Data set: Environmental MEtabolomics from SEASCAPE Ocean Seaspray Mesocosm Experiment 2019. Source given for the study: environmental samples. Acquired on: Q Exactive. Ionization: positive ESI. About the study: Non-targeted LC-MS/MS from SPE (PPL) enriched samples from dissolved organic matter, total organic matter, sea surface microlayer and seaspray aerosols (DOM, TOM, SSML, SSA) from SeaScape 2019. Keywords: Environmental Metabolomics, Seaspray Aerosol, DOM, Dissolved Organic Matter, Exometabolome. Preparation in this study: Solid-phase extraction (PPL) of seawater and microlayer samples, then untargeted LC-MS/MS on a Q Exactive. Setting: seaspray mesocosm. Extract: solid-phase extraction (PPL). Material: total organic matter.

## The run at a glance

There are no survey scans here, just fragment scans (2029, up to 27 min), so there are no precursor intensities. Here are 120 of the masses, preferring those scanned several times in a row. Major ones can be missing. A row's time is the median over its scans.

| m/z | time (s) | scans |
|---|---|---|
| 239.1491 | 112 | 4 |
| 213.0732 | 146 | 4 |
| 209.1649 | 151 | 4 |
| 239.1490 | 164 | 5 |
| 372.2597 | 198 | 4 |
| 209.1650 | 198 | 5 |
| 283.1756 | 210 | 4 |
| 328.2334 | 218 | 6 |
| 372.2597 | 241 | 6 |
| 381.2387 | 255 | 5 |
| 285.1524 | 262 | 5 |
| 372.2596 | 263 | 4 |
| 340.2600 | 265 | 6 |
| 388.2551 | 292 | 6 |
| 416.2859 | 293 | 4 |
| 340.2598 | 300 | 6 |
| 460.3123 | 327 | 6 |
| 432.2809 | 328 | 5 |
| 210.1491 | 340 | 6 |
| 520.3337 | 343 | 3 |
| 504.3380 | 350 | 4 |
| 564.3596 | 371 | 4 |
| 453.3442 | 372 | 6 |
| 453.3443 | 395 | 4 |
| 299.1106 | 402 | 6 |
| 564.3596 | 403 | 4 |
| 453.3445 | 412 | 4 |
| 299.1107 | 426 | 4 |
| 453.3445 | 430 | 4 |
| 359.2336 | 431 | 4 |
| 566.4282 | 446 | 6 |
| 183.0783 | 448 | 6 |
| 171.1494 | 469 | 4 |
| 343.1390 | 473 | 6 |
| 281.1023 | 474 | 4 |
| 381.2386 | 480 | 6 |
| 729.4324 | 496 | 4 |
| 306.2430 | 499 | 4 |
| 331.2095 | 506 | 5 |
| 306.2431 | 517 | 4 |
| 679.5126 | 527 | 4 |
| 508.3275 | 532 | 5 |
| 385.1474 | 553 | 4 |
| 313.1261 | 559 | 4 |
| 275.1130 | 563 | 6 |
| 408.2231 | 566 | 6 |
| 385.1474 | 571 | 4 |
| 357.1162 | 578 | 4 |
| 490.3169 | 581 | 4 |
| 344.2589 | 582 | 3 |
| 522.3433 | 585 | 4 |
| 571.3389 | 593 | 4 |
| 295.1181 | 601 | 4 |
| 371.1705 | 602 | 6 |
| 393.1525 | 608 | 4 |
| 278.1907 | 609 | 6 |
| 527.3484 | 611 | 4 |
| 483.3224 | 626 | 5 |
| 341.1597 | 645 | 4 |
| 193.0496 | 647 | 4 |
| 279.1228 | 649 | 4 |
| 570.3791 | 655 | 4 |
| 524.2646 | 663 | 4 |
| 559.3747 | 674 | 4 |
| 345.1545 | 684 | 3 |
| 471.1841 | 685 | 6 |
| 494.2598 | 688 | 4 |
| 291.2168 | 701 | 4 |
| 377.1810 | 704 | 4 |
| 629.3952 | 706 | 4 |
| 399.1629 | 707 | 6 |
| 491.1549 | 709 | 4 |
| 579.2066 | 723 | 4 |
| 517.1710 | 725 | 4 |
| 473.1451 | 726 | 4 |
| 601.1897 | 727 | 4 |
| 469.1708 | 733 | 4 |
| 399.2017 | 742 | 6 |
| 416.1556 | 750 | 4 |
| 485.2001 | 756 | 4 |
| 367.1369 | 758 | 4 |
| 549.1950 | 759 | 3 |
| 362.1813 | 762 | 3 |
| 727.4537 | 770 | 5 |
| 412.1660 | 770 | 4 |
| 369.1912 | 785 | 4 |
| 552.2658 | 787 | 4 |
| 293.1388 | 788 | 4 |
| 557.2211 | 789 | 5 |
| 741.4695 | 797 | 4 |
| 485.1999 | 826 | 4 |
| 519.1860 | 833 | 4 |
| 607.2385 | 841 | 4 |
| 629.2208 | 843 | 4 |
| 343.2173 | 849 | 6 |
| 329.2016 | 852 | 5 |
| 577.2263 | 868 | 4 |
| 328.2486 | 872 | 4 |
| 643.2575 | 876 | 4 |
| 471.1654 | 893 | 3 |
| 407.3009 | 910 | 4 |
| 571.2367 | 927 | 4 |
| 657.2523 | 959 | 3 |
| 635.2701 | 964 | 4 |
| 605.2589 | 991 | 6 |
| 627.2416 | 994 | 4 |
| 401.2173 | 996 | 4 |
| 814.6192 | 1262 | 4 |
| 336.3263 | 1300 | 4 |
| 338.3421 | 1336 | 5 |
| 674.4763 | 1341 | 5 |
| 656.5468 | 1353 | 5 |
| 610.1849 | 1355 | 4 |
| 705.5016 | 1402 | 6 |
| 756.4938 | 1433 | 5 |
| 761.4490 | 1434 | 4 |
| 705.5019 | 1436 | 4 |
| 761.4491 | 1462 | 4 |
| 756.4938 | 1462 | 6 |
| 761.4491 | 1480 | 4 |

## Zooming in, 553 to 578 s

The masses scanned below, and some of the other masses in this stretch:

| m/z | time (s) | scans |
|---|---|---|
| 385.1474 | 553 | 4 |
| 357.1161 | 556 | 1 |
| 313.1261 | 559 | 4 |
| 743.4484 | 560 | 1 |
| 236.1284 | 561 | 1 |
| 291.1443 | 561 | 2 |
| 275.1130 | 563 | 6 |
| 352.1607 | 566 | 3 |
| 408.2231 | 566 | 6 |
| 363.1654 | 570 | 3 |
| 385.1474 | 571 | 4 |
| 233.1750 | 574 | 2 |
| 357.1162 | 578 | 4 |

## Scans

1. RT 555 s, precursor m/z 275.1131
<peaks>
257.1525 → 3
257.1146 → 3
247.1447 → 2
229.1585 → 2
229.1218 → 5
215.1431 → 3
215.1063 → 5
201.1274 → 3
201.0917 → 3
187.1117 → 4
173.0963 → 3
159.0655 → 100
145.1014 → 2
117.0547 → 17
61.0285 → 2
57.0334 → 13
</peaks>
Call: Best ion formula, uncertain: C12H19O7+.
Possible structures for C12H18O7 [M+H]+ (probability): 2,3-diacetyloxypropyl 4-oxopentanoate, CC(=O)CCC(=O)OCC(COC(C)=O)OC(C)=O: 0.09 | CC(=O)CCC(=O)OC(COC(C)=O)COC(C)=O (in silico): 0.08 | other: 0.83
Assigned peaks: 57.0334 C3H5O+ | 117.0547 C5H9O3+ (loss of C7H10O4) | 159.0655 C7H11O4+ (loss of C5H8O3)

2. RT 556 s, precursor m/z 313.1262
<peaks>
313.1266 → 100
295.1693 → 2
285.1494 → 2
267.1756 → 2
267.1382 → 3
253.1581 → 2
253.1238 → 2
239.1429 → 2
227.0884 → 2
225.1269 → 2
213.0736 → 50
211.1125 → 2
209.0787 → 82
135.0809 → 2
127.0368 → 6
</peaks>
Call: [M+Na]+ of C13H22O7; best candidate, uncertain: COC(=O)CC(C)OC(=O)CC(C)OC(=O)CC(C)O.
Possible structures for C13H22O7 [M+Na]+ (probability): COC(=O)CC(C)OC(=O)CC(C)OC(=O)CC(C)O: 0.60 | other: 0.40
Assigned peaks: 127.0368 C4H8NaO3+ (loss of C9H14O4) | 209.0787 C9H14NaO4+ (loss of C4H8O3) | 213.0736 C8H14NaO5+ (loss of C5H8O2) | 313.1266 C13H22NaO7+ (precursor)

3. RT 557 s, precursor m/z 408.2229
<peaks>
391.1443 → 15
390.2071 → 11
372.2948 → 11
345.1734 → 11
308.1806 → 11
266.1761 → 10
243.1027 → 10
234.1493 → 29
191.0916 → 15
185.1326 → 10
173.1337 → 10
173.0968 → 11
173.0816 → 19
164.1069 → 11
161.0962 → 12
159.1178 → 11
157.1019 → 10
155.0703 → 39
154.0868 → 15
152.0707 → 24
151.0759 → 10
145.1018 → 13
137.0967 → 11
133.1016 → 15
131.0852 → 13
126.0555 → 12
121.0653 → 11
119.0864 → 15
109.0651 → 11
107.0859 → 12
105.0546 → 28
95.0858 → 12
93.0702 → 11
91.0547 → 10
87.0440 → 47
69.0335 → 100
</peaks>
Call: Small ions: 164.1069 C10H14NO+, 155.0703 C8H11O3+, 154.0868 C8H12NO2+, 152.0707 C8H10NO2+, 151.0759 C9H11O2+, 133.1016 C10H13+, 126.0555 C6H8NO2+, 121.0653 C8H9O+, 109.0651 C7H9O+, 107.0859 C8H11+, 105.0546 C4H9O3+, 95.0858 C7H11+, 93.0702 C7H9+, 91.0547 C7H7+, 87.0440 C4H7O2+, 69.0335 C4H5O+. Formula: undetermined. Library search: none.

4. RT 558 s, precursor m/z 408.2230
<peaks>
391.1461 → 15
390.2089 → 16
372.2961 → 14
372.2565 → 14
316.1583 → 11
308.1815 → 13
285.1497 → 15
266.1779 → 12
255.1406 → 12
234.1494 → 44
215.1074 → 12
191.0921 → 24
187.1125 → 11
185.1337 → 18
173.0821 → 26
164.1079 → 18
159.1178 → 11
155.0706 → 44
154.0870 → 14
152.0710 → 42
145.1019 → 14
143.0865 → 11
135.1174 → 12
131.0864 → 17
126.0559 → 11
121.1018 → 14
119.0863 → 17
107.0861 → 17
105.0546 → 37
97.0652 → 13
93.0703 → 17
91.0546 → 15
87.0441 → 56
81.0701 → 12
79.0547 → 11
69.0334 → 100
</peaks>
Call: Small ions: 173.0821 C9H9N4+, 155.0706 C8H11O3+, 152.0710 C8H10NO2+, 135.1174 C10H15+, 105.0546 C4H9O3+, 97.0652 C6H9O+, 93.0703 C7H9+, 91.0546 C7H7+, 87.0441 C4H7O2+, 81.0701 C6H9+, 79.0547 C6H7+, 69.0334 C4H5O+. Formula: undetermined. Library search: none.

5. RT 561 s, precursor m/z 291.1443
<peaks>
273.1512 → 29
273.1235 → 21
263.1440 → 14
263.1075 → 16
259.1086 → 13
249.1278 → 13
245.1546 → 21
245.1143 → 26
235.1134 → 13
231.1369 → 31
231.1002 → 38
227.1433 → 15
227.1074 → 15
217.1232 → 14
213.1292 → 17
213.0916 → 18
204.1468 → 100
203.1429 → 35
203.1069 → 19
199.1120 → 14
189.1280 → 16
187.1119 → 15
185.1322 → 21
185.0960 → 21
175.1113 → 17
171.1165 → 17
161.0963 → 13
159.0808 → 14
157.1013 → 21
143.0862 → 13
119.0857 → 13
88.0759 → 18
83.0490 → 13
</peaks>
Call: Appears at about the same time as scan 2, and together they fit one molecule, C13H22O7, as [M+Na]+ there and [M+H]+ here. The ion is then C13H23O7+.

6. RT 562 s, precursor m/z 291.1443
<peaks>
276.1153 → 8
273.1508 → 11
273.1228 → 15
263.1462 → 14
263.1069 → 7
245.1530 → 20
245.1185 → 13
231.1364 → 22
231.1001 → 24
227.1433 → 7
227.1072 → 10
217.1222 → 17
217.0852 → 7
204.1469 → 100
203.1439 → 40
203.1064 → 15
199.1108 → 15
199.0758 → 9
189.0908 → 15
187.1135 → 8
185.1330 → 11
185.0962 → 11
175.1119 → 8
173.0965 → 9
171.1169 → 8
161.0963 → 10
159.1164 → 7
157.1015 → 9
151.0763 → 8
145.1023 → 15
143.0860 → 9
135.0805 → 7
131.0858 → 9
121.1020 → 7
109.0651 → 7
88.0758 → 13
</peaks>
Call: Elutes with scan 2, and the two masses fit one molecule, C13H22O7, as [M+Na]+ there and [M+H]+ here. That would make the ion C13H23O7+.

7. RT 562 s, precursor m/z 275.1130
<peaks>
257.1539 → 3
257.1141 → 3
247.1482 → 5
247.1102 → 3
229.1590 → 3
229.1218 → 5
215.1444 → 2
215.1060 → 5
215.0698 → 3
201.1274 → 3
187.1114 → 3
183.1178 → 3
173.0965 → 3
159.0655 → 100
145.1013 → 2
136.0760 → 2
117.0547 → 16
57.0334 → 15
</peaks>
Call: Best ion formula, uncertain: C12H19O7+.
Possible structures for C12H18O7 [M+H]+ (probability): 2,3-diacetyloxypropyl 4-oxopentanoate, CC(=O)CCC(=O)OCC(COC(C)=O)OC(C)=O: 0.09 | CC(=O)CCC(=O)OC(COC(C)=O)COC(C)=O (in silico): 0.08 | other: 0.83
Assigned peaks: 57.0334 C3H5O+ | 117.0547 C5H9O3+ (loss of C7H10O4) | 159.0655 C7H11O4+ (loss of C5H8O3)

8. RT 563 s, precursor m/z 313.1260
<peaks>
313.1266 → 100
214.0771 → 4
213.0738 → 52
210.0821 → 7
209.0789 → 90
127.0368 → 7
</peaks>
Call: [M+Na]+ of C13H22O7; best candidate, uncertain: COC(=O)CC(C)OC(=O)CC(C)OC(=O)CC(C)O.
Possible structures for C13H22O7 [M+Na]+ (probability): COC(=O)CC(C)OC(=O)CC(C)OC(=O)CC(C)O: 0.61 | other: 0.39
Assigned peaks: 127.0368 C4H8NaO3+ (loss of C9H14O4) | 209.0789 C9H14NaO4+ (loss of C4H8O3) | 213.0738 C8H14NaO5+ (loss of C5H8O2) | 313.1266 C13H22NaO7+ (precursor)

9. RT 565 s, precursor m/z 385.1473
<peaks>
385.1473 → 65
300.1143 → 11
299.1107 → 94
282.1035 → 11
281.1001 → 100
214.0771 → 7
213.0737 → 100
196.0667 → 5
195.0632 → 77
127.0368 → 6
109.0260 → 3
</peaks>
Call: Likely CC(O)CC(=O)OC(C)CC(=O)OC(C)CC(=O)OC(C)CC(=O)O (C16H26O9, [M+Na]+). Likely class: Carboxylic acids and derivatives.
Possible structures for C16H26O9 [M+Na]+ (probability): CC(O)CC(=O)OC(C)CC(=O)OC(C)CC(=O)OC(C)CC(=O)O: 0.78 | other: 0.22
Assigned peaks: 127.0368 C4H8NaO3+ | 195.0632 C8H12NaO4+ (loss of C8H14O5) | 213.0737 C8H14NaO5+ (loss of C8H12O4) | 281.1001 C12H18NaO6+ (loss of C4H8O3) | 299.1107 C12H20NaO7+ (loss of C4H6O2) | 385.1473 C16H26NaO9+ (precursor)

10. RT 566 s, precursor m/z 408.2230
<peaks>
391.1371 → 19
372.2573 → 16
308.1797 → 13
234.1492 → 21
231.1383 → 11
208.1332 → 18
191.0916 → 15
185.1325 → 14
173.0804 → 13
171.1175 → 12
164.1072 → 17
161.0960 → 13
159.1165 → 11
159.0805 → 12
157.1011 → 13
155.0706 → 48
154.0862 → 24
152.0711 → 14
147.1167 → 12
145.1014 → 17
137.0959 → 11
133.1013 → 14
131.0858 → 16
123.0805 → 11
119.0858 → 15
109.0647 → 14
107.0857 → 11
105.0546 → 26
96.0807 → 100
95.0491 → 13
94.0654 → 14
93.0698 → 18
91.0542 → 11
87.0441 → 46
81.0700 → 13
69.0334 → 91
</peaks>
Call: Ranked ion formulas (unconfirmed): C18H34NO9+, score 0.74. Under C18H34NO9+: assigned product ions: 231.1383 C15H19O2+, 208.1332 C12H18NO2+, 191.0916 C8H15O5+, 185.1325 C14H17+, 173.0804 C8H13O4+, 171.1175 C13H15+, 164.1072 C10H14NO+, 161.0960 C11H13O+, 159.1165 C12H15+, 159.0805 C11H11O+, 157.1011 C12H13+, 155.0706 C8H11O3+, 154.0862 C8H12NO2+, 152.0711 C8H10NO2+, 147.1167 C11H15+, 145.1014 C11H13+, 137.0959 C9H13O+, 133.1013 C10H13+, 131.0858 C10H11+, 123.0805 C8H11O+, 119.0858 C9H11+, 109.0647 C7H9O+, 107.0857 C8H11+, 105.0546 C4H9O3+, 95.0491 C6H7O+, 93.0698 C7H9+, 91.0542 C7H7+, 87.0441 C4H7O2+, 81.0700 C6H9+, 69.0334 C4H5O+. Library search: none.

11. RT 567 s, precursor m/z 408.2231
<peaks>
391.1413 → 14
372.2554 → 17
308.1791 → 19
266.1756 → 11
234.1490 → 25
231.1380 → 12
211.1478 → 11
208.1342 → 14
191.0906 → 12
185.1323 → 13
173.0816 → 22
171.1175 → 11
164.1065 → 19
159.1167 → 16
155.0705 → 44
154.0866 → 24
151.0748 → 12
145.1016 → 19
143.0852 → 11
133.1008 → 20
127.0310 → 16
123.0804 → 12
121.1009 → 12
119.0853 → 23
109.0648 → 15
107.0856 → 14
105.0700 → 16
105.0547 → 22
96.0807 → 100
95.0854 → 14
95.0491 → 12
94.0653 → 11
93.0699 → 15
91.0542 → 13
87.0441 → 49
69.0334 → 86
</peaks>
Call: Small ions: 159.1167 C12H15+, 155.0705 C8H11O3+, 154.0866 C8H12NO2+, 145.1016 C11H13+, 143.0852 C11H11+, 123.0804 C8H11O+, 121.1009 C9H13+, 119.0853 C9H11+, 109.0648 C7H9O+, 107.0856 C8H11+, 105.0700 C8H9+, 105.0547 C4H9O3+, 96.0807 C6H10N+, 95.0854 C7H11+, 95.0491 C6H7O+, 94.0653 C6H8N+, 93.0699 C7H9+, 91.0542 C7H7+, 87.0441 C4H7O2+, 69.0334 C4H5O+. Formula: undetermined. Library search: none.

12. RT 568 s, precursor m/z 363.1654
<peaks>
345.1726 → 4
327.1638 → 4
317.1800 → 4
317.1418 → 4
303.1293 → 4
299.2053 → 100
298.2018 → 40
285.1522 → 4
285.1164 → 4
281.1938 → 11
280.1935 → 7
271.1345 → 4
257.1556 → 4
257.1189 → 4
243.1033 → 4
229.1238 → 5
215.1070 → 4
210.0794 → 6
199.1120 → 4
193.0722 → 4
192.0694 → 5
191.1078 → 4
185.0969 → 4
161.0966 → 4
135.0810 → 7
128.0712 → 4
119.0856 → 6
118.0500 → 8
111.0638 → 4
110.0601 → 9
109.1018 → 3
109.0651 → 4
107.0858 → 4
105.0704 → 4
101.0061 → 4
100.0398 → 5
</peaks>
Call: Elutes with scan 9, and together they fit one molecule, C16H26O9, as [M+Na]+ there and [M+H]+ here. So this ion is probably C16H27O9+.

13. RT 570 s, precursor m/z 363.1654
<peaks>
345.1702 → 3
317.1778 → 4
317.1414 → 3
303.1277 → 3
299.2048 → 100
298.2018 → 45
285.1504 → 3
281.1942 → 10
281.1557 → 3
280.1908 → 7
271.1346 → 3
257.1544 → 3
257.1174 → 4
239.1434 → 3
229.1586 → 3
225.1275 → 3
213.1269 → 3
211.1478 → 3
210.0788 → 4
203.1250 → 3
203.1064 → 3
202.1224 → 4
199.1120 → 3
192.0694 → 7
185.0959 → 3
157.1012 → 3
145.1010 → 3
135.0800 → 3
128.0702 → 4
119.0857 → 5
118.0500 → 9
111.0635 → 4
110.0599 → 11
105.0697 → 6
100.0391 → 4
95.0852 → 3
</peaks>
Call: Appears at about the same time as scan 9, and the two masses fit one molecule, C16H26O9, as [M+Na]+ there and [M+H]+ here. So this ion is probably C16H27O9+.

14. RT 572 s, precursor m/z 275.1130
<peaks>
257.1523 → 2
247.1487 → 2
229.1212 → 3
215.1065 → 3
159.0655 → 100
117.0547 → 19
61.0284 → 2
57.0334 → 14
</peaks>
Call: Best ion formula, uncertain: C12H19O7+.
Possible structures for C12H18O7 [M+H]+ (probability): 2,3-diacetyloxypropyl 4-oxopentanoate, CC(=O)CCC(=O)OCC(COC(C)=O)OC(C)=O: 0.09 | CC(=O)CCC(=O)OC(COC(C)=O)COC(C)=O (in silico): 0.08 | other: 0.83
Assigned peaks: 57.0334 C3H5O+ | 117.0547 C5H9O3+ (loss of C7H10O4) | 159.0655 C7H11O4+ (loss of C5H8O3)

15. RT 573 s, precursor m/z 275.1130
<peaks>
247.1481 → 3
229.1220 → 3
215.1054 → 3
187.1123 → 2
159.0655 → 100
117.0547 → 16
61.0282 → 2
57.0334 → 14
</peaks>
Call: Best ion formula, uncertain: C12H19O7+.
Possible structures for C12H18O7 [M+H]+ (probability): 2,3-diacetyloxypropyl 4-oxopentanoate, CC(=O)CCC(=O)OCC(COC(C)=O)OC(C)=O: 0.09 | CC(=O)CCC(=O)OC(COC(C)=O)COC(C)=O (in silico): 0.08 | other: 0.83
Assigned peaks: 57.0334 C3H5O+ | 117.0547 C5H9O3+ (loss of C7H10O4) | 159.0655 C7H11O4+ (loss of C5H8O3)

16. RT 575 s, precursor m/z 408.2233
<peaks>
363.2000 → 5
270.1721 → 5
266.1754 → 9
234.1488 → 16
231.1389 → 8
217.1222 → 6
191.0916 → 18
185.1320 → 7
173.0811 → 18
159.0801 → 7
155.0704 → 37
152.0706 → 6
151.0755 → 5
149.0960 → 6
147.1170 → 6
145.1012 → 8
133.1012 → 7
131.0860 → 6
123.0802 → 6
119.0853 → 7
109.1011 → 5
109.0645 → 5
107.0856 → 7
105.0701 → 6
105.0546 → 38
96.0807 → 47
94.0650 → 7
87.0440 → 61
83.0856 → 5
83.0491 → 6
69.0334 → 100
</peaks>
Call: Ion formula C18H34NO9+; adduct and structure open. Likely class: Carboxylic acids and derivatives. This scan alone may not settle the call.
Assigned peaks: 69.0334 C4H5O+ | 83.0491 C5H7O+ | 83.0856 C6H11+ | 87.0440 C4H7O2+ | 105.0546 C4H9O3+ | 105.0701 C8H9+ | 107.0856 C8H11+ | 109.0645 C7H9O+ | 109.1011 C8H13+ | 119.0853 C9H11+ | 123.0802 C8H11O+ | 131.0860 C10H11+ | 133.1012 C10H13+ | 145.1012 C11H13+ | 147.1170 C11H15+ | 149.0960 C10H13O+ | 151.0755 C9H11O2+ | 152.0706 C8H10NO2+ | 155.0704 C8H11O3+ | 159.0801 C11H11O+ | 173.0811 C8H13O4+ | 185.1320 C14H17+ | 191.0916 C8H15O5+ | 217.1222 C14H17O2+ | 231.1389 C15H19O2+ | 266.1754 C15H24NO3+

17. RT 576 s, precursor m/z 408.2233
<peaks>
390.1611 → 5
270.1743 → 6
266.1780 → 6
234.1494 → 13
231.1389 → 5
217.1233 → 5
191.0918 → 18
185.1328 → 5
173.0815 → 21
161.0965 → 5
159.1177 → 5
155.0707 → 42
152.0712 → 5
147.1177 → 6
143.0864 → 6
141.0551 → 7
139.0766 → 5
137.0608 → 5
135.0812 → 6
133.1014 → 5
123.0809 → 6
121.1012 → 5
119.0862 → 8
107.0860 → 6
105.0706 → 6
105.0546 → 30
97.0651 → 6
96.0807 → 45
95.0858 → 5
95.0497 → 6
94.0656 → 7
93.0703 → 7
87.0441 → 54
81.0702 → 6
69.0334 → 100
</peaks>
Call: Ion formula C18H34NO9+; adduct and structure open. Likely class: Carboxylic acids and derivatives. This scan alone may not settle the call.
Assigned peaks: 69.0334 C4H5O+ | 81.0702 C6H9+ | 87.0441 C4H7O2+ | 93.0703 C7H9+ | 95.0497 C6H7O+ | 95.0858 C7H11+ | 97.0651 C6H9O+ | 105.0546 C4H9O3+ | 105.0706 C8H9+ | 107.0860 C8H11+ | 119.0862 C9H11+ | 121.1012 C9H13+ | 123.0809 C8H11O+ | 133.1014 C10H13+ | 135.0812 C9H11O+ | 137.0608 C8H9O2+ | 141.0551 C7H9O3+ | 143.0864 C11H11+ | 147.1177 C11H15+ | 152.0712 C8H10NO2+ | 155.0707 C8H11O3+ | 159.1177 C12H15+ | 161.0965 C11H13O+ | 173.0815 C8H13O4+ | 185.1328 C14H17+ | 191.0918 C8H15O5+ | 217.1233 C14H17O2+ | 231.1389 C15H19O2+

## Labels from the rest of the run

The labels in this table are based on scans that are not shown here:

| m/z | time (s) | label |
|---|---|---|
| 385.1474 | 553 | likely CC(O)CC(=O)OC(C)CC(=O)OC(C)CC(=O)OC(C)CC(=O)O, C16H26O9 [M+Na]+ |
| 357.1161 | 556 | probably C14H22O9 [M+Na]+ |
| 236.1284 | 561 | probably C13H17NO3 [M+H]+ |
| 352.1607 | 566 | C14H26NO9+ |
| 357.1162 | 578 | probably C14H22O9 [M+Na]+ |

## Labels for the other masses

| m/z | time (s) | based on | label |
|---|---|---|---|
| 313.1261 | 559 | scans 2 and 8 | tentatively COC(=O)CC(C)OC(=O)CC(C)OC(=O)CC(C)O, C13H22O7 [M+Na]+ |
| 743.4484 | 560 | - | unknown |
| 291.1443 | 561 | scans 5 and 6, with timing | probably [M+H]+ of the molecule that gives 313.1261 (tentatively COC(=O)CC(C)OC(=O)CC(C)OC(=O)CC(C)O) |
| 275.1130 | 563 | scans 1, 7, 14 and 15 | tentatively C12H19O7+ |
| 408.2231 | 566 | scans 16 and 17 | probably C18H34NO9+ |
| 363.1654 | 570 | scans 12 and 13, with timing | probably [M+H]+ of the molecule that gives 385.1474 (C16H26O9) |
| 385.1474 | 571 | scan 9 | likely CC(O)CC(=O)OC(C)CC(=O)OC(C)CC(=O)OC(C)CC(=O)O, C16H26O9 [M+Na]+ |
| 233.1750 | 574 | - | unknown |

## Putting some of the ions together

- At 559 s, 2 masses probably come from one molecule, tentatively COC(=O)CC(C)OC(=O)CC(C)OC(=O)CC(C)O (C13H22O7): 313.1261 [M+Na]+ and 291.1443 [M+H]+.
- At 571 s, 2 masses probably come from one molecule, likely CC(O)CC(=O)OC(C)CC(=O)OC(C)CC(=O)OC(C)CC(=O)O (C16H26O9): 385.1474 [M+Na]+ and 363.1654 [M+H]+.